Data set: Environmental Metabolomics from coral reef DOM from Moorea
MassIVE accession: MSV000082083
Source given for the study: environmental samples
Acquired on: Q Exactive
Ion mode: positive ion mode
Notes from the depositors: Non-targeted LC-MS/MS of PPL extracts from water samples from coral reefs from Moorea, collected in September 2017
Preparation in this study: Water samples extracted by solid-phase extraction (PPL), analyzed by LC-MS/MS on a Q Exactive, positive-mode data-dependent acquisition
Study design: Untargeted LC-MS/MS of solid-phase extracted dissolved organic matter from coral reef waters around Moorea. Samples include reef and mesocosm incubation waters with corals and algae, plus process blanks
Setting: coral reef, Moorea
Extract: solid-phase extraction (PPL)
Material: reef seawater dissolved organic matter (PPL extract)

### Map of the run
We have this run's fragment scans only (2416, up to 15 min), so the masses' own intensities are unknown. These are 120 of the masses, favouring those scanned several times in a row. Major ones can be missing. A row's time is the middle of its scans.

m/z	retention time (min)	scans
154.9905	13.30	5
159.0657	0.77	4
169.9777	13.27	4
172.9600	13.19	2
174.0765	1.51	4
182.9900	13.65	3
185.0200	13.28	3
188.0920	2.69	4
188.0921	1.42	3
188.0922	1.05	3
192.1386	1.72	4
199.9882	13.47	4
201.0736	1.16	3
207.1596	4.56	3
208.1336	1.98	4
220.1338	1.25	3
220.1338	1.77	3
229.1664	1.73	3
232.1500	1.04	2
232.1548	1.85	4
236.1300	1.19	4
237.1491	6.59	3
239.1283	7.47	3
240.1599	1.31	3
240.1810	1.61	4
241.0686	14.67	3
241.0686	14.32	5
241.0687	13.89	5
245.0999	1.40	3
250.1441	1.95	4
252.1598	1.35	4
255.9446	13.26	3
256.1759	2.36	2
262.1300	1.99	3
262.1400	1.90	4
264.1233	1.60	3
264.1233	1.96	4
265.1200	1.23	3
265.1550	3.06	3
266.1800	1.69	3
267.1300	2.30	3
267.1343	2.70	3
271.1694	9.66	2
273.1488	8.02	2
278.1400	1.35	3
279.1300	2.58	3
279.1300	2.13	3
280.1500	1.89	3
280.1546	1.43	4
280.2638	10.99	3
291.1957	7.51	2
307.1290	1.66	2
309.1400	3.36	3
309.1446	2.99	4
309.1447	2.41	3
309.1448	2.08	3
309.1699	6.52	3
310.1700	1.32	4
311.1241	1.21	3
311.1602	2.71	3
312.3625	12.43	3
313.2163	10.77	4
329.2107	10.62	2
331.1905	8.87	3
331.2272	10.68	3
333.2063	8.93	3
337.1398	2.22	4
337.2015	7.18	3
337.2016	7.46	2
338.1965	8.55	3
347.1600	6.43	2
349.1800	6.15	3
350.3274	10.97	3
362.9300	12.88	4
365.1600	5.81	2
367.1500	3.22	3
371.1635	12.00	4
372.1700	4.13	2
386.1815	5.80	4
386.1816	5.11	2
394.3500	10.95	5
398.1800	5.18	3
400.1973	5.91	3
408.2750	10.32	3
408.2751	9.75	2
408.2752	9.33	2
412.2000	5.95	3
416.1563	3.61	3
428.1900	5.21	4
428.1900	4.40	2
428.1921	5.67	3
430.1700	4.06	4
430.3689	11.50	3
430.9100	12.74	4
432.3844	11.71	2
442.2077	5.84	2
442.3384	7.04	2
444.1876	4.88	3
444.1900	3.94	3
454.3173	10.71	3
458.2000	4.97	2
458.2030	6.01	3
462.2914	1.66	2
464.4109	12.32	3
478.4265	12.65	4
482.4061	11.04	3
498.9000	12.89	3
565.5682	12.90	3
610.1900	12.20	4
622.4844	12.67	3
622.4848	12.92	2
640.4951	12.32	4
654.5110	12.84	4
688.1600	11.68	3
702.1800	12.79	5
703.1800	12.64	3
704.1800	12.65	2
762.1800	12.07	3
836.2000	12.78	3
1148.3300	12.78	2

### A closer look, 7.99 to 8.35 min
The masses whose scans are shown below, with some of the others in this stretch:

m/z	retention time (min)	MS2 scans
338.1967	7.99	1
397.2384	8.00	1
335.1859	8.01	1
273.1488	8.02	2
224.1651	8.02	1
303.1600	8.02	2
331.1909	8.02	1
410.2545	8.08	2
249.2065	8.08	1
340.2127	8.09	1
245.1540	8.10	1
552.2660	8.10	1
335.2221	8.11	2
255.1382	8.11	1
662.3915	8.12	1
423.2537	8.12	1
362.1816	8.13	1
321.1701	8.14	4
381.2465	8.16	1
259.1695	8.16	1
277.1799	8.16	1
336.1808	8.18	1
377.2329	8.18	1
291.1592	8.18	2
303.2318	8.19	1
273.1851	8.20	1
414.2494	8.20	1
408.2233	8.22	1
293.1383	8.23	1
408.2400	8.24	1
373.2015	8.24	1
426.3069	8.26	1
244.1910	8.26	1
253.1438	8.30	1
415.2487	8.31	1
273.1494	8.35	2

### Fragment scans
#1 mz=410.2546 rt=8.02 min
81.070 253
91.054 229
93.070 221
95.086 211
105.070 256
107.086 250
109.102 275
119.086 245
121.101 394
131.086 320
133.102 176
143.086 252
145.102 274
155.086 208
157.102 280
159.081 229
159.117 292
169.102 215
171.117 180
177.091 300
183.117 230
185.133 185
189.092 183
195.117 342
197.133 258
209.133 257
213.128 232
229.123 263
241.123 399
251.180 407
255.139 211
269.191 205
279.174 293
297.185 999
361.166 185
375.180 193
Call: Likely formula C22H32O6 ([M+NH4]+, ion C22H36NO6+).
Assigned peaks: 81.070 = C6H9+; 91.054 = C7H7+; 93.070 = C7H9+; 95.086 = C7H11+; 105.070 = C8H9+; 107.086 = C8H11+; 109.102 = C8H13+; 119.086 = C9H11+; 121.101 = C9H13+; 131.086 = C10H11+; 133.102 = C10H13+; 143.086 = C11H11+; 145.102 = C11H13+; 155.086 = C12H11+; 157.102 = C12H13+; 159.081 = C11H11O+; 159.117 = C12H15+; 169.102 = C13H13+; 171.117 = C13H15+; 177.091 = C11H13O2+; 183.117 = C14H15+; 185.133 = C14H17+; 189.092 = C12H13O2+; 195.117 = C15H15+; 197.133 = C15H17+; 209.133 = C16H17+; 213.128 = C15H17O+; 251.180 = C19H23+; 269.191 = C19H25O+; 279.174 = C20H23O+; 297.185 = C20H25O2+

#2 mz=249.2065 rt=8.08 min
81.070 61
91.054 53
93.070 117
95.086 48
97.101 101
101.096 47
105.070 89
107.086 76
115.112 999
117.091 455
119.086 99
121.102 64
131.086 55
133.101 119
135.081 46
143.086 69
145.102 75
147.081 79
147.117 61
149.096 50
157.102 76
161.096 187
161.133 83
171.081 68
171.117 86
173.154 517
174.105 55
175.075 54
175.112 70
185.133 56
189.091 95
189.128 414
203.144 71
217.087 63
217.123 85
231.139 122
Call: Likely formula C13H28O4 ([M+H]+, ion C13H29O4+). Likely class: Organooxygen compounds.
Assigned peaks: 81.070 = C6H9+; 91.054 = C7H7+; 93.070 = C7H9+; 95.086 = C7H11+; 97.101 = C7H13+; 101.096 = C6H13O+; 105.070 = C8H9+; 107.086 = C8H11+; 115.112 = C7H15O+; 117.091 = C6H13O2+; 119.086 = C9H11+; 121.102 = C9H13+; 133.101 = C10H13+; 147.117 = C11H15+; 161.133 = C12H17+; 173.154 = C10H21O2+ (C3H8O2 lost)

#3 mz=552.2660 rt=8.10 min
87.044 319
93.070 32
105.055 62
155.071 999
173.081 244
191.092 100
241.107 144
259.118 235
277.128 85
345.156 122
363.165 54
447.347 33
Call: Likely CC(O)CC(=O)OC(C)CC(=O)OC(C)CC(=O)OC(C)CC(=O)OC(C)CC(=O)OC(C)CC(=O)O (C24H38O13, [M+NH4]+). Likely class: Carboxylic acids and derivatives.
Chance of each structure for C24H38O13 [M+NH4]+: CC(O)CC(=O)OC(C)CC(=O)OC(C)CC(=O)OC(C)CC(=O)OC(C)CC(=O)OC(C)CC(=O)O 0.76; something else 0.24
Assigned peaks: 87.044 = C4H7O2+; 105.055 = C4H9O3+; 155.071 = C8H11O3+; 173.081 = C8H13O4+; 191.092 = C8H15O5+; 241.107 = C12H17O5+; 259.118 = C12H19O6+; 277.128 = C12H21O7+; 345.156 = C16H25O8+; 363.165 = C16H27O9+

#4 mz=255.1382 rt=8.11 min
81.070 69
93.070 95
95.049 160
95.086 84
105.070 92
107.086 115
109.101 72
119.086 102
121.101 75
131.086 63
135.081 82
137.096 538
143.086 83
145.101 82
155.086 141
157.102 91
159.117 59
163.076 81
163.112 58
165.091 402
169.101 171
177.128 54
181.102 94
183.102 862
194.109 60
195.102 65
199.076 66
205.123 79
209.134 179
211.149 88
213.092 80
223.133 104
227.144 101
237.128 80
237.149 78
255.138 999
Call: Composition C17H19O2+; not identified further.
Assigned peaks: 81.070 = C6H9+; 93.070 = C7H9+; 95.049 = C6H7O+; 95.086 = C7H11+; 105.070 = C8H9+; 107.086 = C8H11+; 109.101 = C8H13+; 119.086 = C9H11+; 121.101 = C9H13+; 131.086 = C10H11+; 135.081 = C9H11O+; 137.096 = C9H13O+; 143.086 = C11H11+; 145.101 = C11H13+; 155.086 = C12H11+; 157.102 = C12H13+ (C5H6O2 lost); 159.117 = C12H15+ (C5H4O2 lost); 163.076 = C10H11O2+ (C7H8 lost); 163.112 = C11H15O+ (C6H4O lost); 165.091 = C10H13O2+ (C7H6 lost); 169.101 = C13H13+ (C4H6O2 lost); 181.102 = C14H13+ (C3H6O2 lost); 199.076 = C13H11O2+ (C4H8 lost); 205.123 = C13H17O2+ (C4H2 lost); 209.134 = C16H17+ (CH2O2 lost); 211.149 = C16H19+ (CO2 lost); 213.092 = C14H13O2+ (C3H6 lost); 227.144 = C16H19O+ (CO lost); 237.128 = C17H17O+ (H2O lost); 255.138 = C17H19O2+ precursor

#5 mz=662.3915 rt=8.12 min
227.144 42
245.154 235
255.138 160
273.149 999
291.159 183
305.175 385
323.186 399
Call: Tentative composition C36H56NO10+.
Assigned peaks: 227.144 = C16H19O+; 245.154 = C16H21O2+; 255.138 = C17H19O2+; 273.149 = C17H21O3+; 291.159 = C17H23O4+; 305.175 = C18H25O4+; 323.186 = C18H27O5+

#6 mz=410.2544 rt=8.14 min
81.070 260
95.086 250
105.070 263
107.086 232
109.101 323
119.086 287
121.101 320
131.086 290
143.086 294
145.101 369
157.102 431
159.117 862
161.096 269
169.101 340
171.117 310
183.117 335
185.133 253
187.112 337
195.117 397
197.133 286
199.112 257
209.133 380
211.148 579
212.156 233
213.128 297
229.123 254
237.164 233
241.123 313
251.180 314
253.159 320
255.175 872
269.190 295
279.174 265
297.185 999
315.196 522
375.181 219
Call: Likely formula C22H32O6 ([M+NH4]+, ion C22H36NO6+).
Assigned peaks: 81.070 = C6H9+; 95.086 = C7H11+; 105.070 = C8H9+; 107.086 = C8H11+; 109.101 = C8H13+; 119.086 = C9H11+; 121.101 = C9H13+; 131.086 = C10H11+; 143.086 = C11H11+; 145.101 = C11H13+; 157.102 = C12H13+; 159.117 = C12H15+; 161.096 = C11H13O+; 169.101 = C13H13+; 171.117 = C13H15+; 183.117 = C14H15+; 185.133 = C14H17+; 187.112 = C13H15O+; 195.117 = C15H15+; 197.133 = C15H17+; 199.112 = C14H15O+; 209.133 = C16H17+; 211.148 = C16H19+; 212.156 = C16H20+•; 213.128 = C15H17O+; 251.180 = C19H23+; 269.190 = C19H25O+; 279.174 = C20H23O+; 297.185 = C20H25O2+; 315.196 = C20H27O3+

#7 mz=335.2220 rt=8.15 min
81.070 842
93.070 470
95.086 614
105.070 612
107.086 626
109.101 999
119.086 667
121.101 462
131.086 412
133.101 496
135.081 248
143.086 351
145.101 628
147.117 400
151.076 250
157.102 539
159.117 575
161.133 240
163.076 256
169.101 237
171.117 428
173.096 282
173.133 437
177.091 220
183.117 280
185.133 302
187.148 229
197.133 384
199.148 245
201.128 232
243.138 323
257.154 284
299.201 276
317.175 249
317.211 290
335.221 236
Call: Likely formula C20H30O4 ([M+H]+, ion C20H31O4+).
Assigned peaks: 81.070 = C6H9+; 93.070 = C7H9+; 95.086 = C7H11+; 105.070 = C8H9+; 107.086 = C8H11+; 109.101 = C8H13+; 119.086 = C9H11+; 121.101 = C9H13+; 131.086 = C10H11+; 133.101 = C10H13+; 135.081 = C9H11O+; 143.086 = C11H11+; 145.101 = C11H13+; 147.117 = C11H15+; 151.076 = C9H11O2+; 157.102 = C12H13+; 159.117 = C12H15+; 161.133 = C12H17+; 163.076 = C10H11O2+; 169.101 = C13H13+; 171.117 = C13H15+; 173.096 = C12H13O+; 173.133 = C13H17+; 177.091 = C11H13O2+; 183.117 = C14H15+; 185.133 = C14H17+; 187.148 = C14H19+; 199.148 = C15H19+; 201.128 = C14H17O+; 257.154 = C17H21O2+; 299.201 = C20H27O2+ (2 H2O lost); 317.211 = C20H29O3+ (H2O lost); 335.221 = C20H31O4+ precursor

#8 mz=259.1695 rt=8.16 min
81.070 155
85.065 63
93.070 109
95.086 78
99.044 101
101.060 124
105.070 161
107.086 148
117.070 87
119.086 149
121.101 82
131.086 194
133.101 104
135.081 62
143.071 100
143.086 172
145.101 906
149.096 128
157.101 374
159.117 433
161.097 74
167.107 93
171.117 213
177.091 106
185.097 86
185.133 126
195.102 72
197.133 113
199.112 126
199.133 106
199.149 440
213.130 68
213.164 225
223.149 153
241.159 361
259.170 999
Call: Composition C17H23O2+; not identified further.
Assigned peaks: 81.070 = C6H9+; 85.065 = C5H9O+; 93.070 = C7H9+; 95.086 = C7H11+; 99.044 = C5H7O2+; 101.060 = C5H9O2+; 105.070 = C8H9+; 107.086 = C8H11+; 117.070 = C9H9+; 119.086 = C9H11+; 121.101 = C9H13+; 131.086 = C10H11+; 133.101 = C10H13+; 135.081 = C9H11O+; 143.086 = C11H11+; 145.101 = C11H13+; 149.096 = C10H13O+; 157.101 = C12H13+; 159.117 = C12H15+; 161.097 = C11H13O+ (C6H10O lost); 167.107 = C10H15O2+ (C7H8 lost); 171.117 = C13H15+ (C4H8O2 lost); 177.091 = C11H13O2+ (C6H10 lost); 185.097 = C13H13O+ (C4H10O lost); 185.133 = C14H17+ (C3H6O2 lost); 197.133 = C15H17+ (C2H6O2 lost); 199.112 = C14H15O+ (C3H8O lost); 199.149 = C15H19+ (C2H4O2 lost); 213.164 = C16H21+ (CH2O2 lost); 223.149 = C17H19+ (2 H2O lost); 241.159 = C17H21O+ (H2O lost); 259.170 = C17H23O2+ precursor

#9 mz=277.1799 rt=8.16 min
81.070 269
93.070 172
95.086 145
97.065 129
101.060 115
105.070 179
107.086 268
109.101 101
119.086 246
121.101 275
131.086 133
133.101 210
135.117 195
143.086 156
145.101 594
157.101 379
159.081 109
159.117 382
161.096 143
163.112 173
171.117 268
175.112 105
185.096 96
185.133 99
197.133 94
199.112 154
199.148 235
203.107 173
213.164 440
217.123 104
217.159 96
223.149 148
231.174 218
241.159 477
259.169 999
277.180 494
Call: Level 3: related to the [M+H]+ ion of Haageanolide, C=C1C(=O)OC2C=C(C)CCC=C(C)C(O)CC12, with +C2H4 (+28.0313 Da). 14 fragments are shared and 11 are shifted. Likely C17H24O3, observed as [M+H]+. The link is tentative.
Assigned peaks: 81.070 = C6H9+; 93.070 = C7H9+; 95.086 = C7H11+; 97.065 = C6H9O+; 105.070 = C8H9+; 107.086 = C8H11+; 109.101 = C8H13+; 119.086 = C9H11+; 121.101 = C9H13+; 131.086 = C10H11+; 133.101 = C10H13+; 135.117 = C10H15+; 143.086 = C11H11+; 145.101 = C11H13+; 157.101 = C12H13+; 159.117 = C12H15+; 161.096 = C11H13O+; 171.117 = C13H15+; 175.112 = C12H15O+; 185.133 = C14H17+ (C3H8O3 lost); 203.107 = C13H15O2+ (C4H10O lost); 213.164 = C16H21+ (CH2O2 + H2O lost); 217.159 = C15H21O+ (C2H4O2 lost); 223.149 = C17H19+ (3 H2O lost); 231.174 = C16H23O+ (CH2O2 lost); 241.159 = C17H21O+ (2 H2O lost); 259.169 = C17H23O2+ (H2O lost); 277.180 = C17H25O3+ precursor

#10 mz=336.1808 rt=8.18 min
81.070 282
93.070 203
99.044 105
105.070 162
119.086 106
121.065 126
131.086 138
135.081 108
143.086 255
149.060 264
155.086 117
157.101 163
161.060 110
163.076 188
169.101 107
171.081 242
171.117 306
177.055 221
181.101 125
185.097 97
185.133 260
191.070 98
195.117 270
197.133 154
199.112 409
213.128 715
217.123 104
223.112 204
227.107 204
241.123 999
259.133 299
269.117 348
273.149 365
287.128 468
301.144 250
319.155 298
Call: Composition C18H26NO5+; not identified further.
Assigned peaks: 81.070 = C6H9+; 93.070 = C7H9+; 99.044 = C5H7O2+; 105.070 = C8H9+; 119.086 = C9H11+; 121.065 = C8H9O+; 131.086 = C10H11+; 135.081 = C9H11O+; 143.086 = C11H11+; 149.060 = C9H9O2+; 155.086 = C12H11+; 157.101 = C12H13+; 161.060 = C10H9O2+; 163.076 = C10H11O2+; 169.101 = C13H13+; 171.081 = C12H11O+; 171.117 = C13H15+; 177.055 = C10H9O3+; 181.101 = C14H13+; 185.097 = C13H13O+; 185.133 = C14H17+; 191.070 = C11H11O3+; 195.117 = C15H15+; 197.133 = C15H17+; 199.112 = C14H15O+; 213.128 = C15H17O+; 217.123 = C14H17O2+; 223.112 = C16H15O+; 227.107 = C15H15O2+; 241.123 = C16H17O2+; 259.133 = C16H19O3+ (C2H7NO2 lost); 269.117 = C17H17O3+; 273.149 = C17H21O3+ (CH5NO2 lost); 287.128 = C17H19O4+; 301.144 = C18H21O4+ (H2O + NH3 lost); 319.155 = C18H23O5+ (NH3 lost)

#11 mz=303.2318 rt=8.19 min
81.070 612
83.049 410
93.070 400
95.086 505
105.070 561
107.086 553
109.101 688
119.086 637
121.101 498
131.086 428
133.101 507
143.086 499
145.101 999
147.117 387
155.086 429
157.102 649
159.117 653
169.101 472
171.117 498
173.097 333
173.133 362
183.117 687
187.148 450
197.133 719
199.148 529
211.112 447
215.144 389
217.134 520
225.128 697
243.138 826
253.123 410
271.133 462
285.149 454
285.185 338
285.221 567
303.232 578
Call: Composition C20H31O2+; not identified further.
Assigned peaks: 81.070 = C6H9+; 83.049 = C5H7O+; 93.070 = C7H9+; 95.086 = C7H11+; 105.070 = C8H9+; 107.086 = C8H11+; 109.101 = C8H13+; 119.086 = C9H11+; 121.101 = C9H13+; 131.086 = C10H11+; 133.101 = C10H13+; 143.086 = C11H11+; 145.101 = C11H13+; 147.117 = C11H15+; 155.086 = C12H11+; 157.102 = C12H13+; 159.117 = C12H15+; 171.117 = C13H15+; 173.097 = C12H13O+; 173.133 = C13H17+; 187.148 = C14H19+; 199.148 = C15H19+; 215.144 = C15H19O+ (C5H12O lost); 285.221 = C20H29O+ (H2O lost); 303.232 = C20H31O2+ precursor

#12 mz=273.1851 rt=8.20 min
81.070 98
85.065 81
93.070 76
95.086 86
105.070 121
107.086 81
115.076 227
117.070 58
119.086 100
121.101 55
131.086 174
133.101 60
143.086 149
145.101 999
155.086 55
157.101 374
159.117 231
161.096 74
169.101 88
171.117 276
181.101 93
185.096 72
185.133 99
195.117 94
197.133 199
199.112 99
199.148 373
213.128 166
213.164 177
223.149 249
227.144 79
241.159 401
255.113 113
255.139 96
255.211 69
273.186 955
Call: Composition C18H25O2+; not identified further.
Assigned peaks: 81.070 = C6H9+; 85.065 = C5H9O+; 93.070 = C7H9+; 95.086 = C7H11+; 105.070 = C8H9+; 107.086 = C8H11+; 115.076 = C6H11O2+; 117.070 = C9H9+; 119.086 = C9H11+; 121.101 = C9H13+; 131.086 = C10H11+; 133.101 = C10H13+; 143.086 = C11H11+; 145.101 = C11H13+; 155.086 = C12H11+; 157.101 = C12H13+; 159.117 = C12H15+; 161.096 = C11H13O+; 169.101 = C13H13+; 171.117 = C13H15+; 185.096 = C13H13O+ (C5H12O lost); 185.133 = C14H17+ (C4H8O2 lost); 195.117 = C15H15+; 197.133 = C15H17+ (C3H8O2 lost); 199.112 = C14H15O+ (C4H10O lost); 199.148 = C15H19+ (C3H6O2 lost); 213.128 = C15H17O+ (C3H8O lost); 213.164 = C16H21+ (C2H4O2 lost); 223.149 = C17H19+; 227.144 = C16H19O+ (C2H6O lost); 241.159 = C17H21O+ (CH4O lost); 273.186 = C18H25O2+ precursor

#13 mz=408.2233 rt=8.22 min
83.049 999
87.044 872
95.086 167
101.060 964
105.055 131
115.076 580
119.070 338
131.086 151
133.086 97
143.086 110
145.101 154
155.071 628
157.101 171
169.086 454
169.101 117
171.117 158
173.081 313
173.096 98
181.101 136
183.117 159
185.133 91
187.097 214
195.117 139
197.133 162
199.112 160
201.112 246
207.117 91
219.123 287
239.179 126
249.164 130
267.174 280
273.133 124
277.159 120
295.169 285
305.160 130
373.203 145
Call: Likely formula C18H30O9 ([M+NH4]+, ion C18H34NO9+). Likely class: Carboxylic acids and derivatives.
Assigned peaks: 83.049 = C5H7O+; 87.044 = C4H7O2+; 95.086 = C7H11+; 101.060 = C5H9O2+; 105.055 = C4H9O3+; 115.076 = C6H11O2+; 119.070 = C5H11O3+; 131.086 = C10H11+; 133.086 = C6H13O3+; 143.086 = C11H11+; 145.101 = C11H13+; 155.071 = C8H11O3+; 157.101 = C12H13+; 169.086 = C9H13O3+; 169.101 = C13H13+; 171.117 = C13H15+; 173.081 = C8H13O4+; 173.096 = C12H13O+; 181.101 = C14H13+; 183.117 = C14H15+; 185.133 = C14H17+; 187.097 = C9H15O4+; 195.117 = C15H15+; 197.133 = C15H17+; 199.112 = C14H15O+; 201.112 = C10H17O4+; 207.117 = C16H15+; 219.123 = C10H19O5+; 273.133 = C13H21O6+; 305.160 = C14H25O7+

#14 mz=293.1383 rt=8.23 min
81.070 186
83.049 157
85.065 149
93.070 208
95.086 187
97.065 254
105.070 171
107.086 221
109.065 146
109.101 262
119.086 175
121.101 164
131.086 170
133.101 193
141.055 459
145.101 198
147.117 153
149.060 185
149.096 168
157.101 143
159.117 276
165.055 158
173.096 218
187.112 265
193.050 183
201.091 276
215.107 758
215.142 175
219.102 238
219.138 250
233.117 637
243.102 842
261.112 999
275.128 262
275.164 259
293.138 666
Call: Composition C16H21O5+; not identified further.
Assigned peaks: 81.070 = C6H9+; 83.049 = C5H7O+; 85.065 = C5H9O+; 93.070 = C7H9+; 95.086 = C7H11+; 97.065 = C6H9O+; 105.070 = C8H9+; 107.086 = C8H11+; 109.065 = C7H9O+; 109.101 = C8H13+; 119.086 = C9H11+; 121.101 = C9H13+; 131.086 = C10H11+; 133.101 = C10H13+; 141.055 = C7H9O3+; 145.101 = C11H13+; 147.117 = C11H15+; 149.060 = C9H9O2+; 149.096 = C10H13O+; 157.101 = C12H13+; 159.117 = C12H15+; 165.055 = C9H9O3+; 173.096 = C12H13O+; 187.112 = C13H15O+; 193.050 = C10H9O4+; 201.091 = C13H13O2+ (C3H8O3 lost); 215.107 = C14H15O2+ (C2H6O3 lost); 219.102 = C13H15O3+ (C3H6O2 lost); 219.138 = C14H19O2+ (C2H2O3 lost); 233.117 = C14H17O3+ (C2H4O2 lost); 243.102 = C15H15O3+; 261.112 = C15H17O4+ (CH4O lost); 275.128 = C16H19O4+ (H2O lost); 293.138 = C16H21O5+ precursor

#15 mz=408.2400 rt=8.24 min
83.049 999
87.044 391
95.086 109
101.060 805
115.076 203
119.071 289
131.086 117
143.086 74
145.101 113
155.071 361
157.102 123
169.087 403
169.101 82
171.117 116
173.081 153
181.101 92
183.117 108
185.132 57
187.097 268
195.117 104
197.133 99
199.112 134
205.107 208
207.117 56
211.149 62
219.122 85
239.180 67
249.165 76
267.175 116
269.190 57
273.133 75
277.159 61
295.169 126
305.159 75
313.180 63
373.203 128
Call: Likely formula C22H30O6 ([M+NH4]+, ion C22H34NO6+).
Assigned peaks: 83.049 = C5H7O+; 87.044 = C4H7O2+; 95.086 = C7H11+; 101.060 = C5H9O2+; 115.076 = C6H11O2+; 119.071 = C5H11O3+; 131.086 = C10H11+; 143.086 = C11H11+; 145.101 = C11H13+; 155.071 = C8H11O3+; 157.102 = C12H13+; 169.087 = C9H13O3+; 169.101 = C13H13+; 171.117 = C13H15+; 173.081 = C8H13O4+; 181.101 = C14H13+; 183.117 = C14H15+; 185.132 = C14H17+; 187.097 = C9H15O4+; 195.117 = C15H15+; 197.133 = C15H17+; 199.112 = C14H15O+; 205.107 = C9H17O5+; 207.117 = C16H15+; 211.149 = C16H19+; 219.122 = C10H19O5+; 239.180 = C18H23+; 249.165 = C19H21+; 267.175 = C19H23O+; 269.190 = C19H25O+; 273.133 = C13H21O6+; 277.159 = C20H21O+; 295.169 = C20H23O2+; 313.180 = C20H25O3+; 373.203 = C22H29O5+ (H2O + NH3 lost)

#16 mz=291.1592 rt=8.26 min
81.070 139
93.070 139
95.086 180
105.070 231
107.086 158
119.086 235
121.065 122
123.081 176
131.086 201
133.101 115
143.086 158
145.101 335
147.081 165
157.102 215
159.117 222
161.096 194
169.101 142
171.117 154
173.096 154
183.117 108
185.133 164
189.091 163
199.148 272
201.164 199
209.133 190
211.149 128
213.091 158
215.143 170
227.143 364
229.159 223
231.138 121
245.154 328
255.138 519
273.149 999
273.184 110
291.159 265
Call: Composition C17H23O4+; not identified further.
Assigned peaks: 81.070 = C6H9+; 93.070 = C7H9+; 95.086 = C7H11+; 105.070 = C8H9+; 107.086 = C8H11+; 119.086 = C9H11+; 121.065 = C8H9O+; 123.081 = C8H11O+; 131.086 = C10H11+; 133.101 = C10H13+; 143.086 = C11H11+; 145.101 = C11H13+; 147.081 = C10H11O+; 157.102 = C12H13+; 159.117 = C12H15+; 161.096 = C11H13O+; 169.101 = C13H13+; 171.117 = C13H15+; 173.096 = C12H13O+; 183.117 = C14H15+; 185.133 = C14H17+; 189.091 = C12H13O2+; 199.148 = C15H19+ (C2H4O4 lost); 201.164 = C15H21+ (C2H2O4 lost); 209.133 = C16H17+; 211.149 = C16H19+ (CH4O4 lost); 213.091 = C14H13O2+; 215.143 = C15H19O+ (C2H4O3 lost); 227.143 = C16H19O+ (CH2O2 + H2O lost); 229.159 = C16H21O+ (CH2O3 lost); 231.138 = C15H19O2+ (C2H4O2 lost); 245.154 = C16H21O2+ (CH2O2 lost); 255.138 = C17H19O2+ (2 H2O lost); 273.149 = C17H21O3+ (H2O lost); 291.159 = C17H23O4+ precursor

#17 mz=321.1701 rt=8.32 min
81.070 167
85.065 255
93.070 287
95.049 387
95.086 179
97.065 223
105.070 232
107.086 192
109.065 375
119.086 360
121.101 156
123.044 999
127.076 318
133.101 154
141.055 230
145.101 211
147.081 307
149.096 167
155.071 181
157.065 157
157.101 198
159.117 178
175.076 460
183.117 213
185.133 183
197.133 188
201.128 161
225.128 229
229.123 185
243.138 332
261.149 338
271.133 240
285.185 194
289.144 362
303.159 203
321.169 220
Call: Composition C18H25O5+; not identified further.
Assigned peaks: 81.070 = C6H9+; 85.065 = C5H9O+; 93.070 = C7H9+; 95.049 = C6H7O+; 95.086 = C7H11+; 97.065 = C6H9O+; 105.070 = C8H9+; 107.086 = C8H11+; 109.065 = C7H9O+; 119.086 = C9H11+; 121.101 = C9H13+; 123.044 = C7H7O2+; 127.076 = C7H11O2+; 133.101 = C10H13+; 141.055 = C7H9O3+; 145.101 = C11H13+; 147.081 = C10H11O+; 149.096 = C10H13O+; 155.071 = C8H11O3+; 157.065 = C11H9O+; 157.101 = C12H13+; 159.117 = C12H15+; 175.076 = C11H11O2+; 183.117 = C14H15+; 185.133 = C14H17+; 197.133 = C15H17+; 201.128 = C14H17O+; 225.128 = C16H17O+; 229.123 = C15H17O2+ (C3H8O3 lost); 243.138 = C16H19O2+ (C2H6O3 lost); 261.149 = C16H21O3+ (C2H4O2 lost); 271.133 = C17H19O3+; 289.144 = C17H21O4+ (CH4O lost); 303.159 = C18H23O4+ (H2O lost); 321.169 = C18H25O5+ precursor

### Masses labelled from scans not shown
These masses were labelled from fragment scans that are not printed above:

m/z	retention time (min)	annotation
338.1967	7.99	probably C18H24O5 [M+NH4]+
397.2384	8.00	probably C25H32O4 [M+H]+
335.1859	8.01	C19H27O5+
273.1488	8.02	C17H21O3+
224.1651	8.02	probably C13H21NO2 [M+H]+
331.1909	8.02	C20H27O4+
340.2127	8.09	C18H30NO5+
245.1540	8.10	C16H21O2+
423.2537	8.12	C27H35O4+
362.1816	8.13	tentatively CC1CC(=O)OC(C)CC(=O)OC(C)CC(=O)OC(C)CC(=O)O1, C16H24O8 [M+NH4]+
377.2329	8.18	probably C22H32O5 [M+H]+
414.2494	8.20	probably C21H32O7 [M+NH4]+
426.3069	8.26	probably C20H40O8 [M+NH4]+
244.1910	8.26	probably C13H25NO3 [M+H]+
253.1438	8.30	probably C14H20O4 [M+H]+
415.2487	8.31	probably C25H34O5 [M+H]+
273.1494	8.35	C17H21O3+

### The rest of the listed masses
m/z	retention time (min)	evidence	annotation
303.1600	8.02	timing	probably [M+H-H2O]+ of the molecule that gives 338.1967 (C18H24O5)
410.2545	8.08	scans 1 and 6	probably C22H32O6 [M+NH4]+
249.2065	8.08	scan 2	probably C13H28O4 [M+H]+
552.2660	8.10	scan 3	likely CC(O)CC(=O)OC(C)CC(=O)OC(C)CC(=O)OC(C)CC(=O)OC(C)CC(=O)OC(C)CC(=O)O, C24H38O13 [M+NH4]+, usually a lab contaminant
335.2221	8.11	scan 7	probably C20H30O4 [M+H]+
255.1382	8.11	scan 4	C17H19O2+
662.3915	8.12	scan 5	tentatively C36H56NO10+
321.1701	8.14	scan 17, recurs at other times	C18H25O5+ (perhaps background, or a peak's tail)
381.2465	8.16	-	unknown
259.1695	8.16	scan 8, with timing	probably [M+H-H2O]+ of the molecule that gives 277.1799 (C17H24O3)
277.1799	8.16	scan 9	probably C17H24O3 [M+H]+
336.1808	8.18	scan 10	C18H26NO5+
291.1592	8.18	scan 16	C17H23O4+
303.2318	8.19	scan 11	C20H31O2+
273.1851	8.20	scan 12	C18H25O2+
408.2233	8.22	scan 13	probably C18H30O9 [M+NH4]+
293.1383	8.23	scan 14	C16H21O5+
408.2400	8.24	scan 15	probably C22H30O6 [M+NH4]+
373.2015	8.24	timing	probably [M+H-H2O]+ of the molecule that gives 408.2400 (C22H30O6)

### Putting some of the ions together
- At 7.99 min, 2 masses probably come from one molecule, C18H24O5: 338.1967 [M+NH4]+ and 303.1600 [M+H-H2O]+.
- At 8.16 min, 2 masses probably come from one molecule, C17H24O3: 277.1799 [M+H]+ and 259.1695 [M+H-H2O]+.
- At 8.24 min, 2 masses probably come from one molecule, C22H30O6: 408.2400 [M+NH4]+ and 373.2015 [M+H-H2O]+.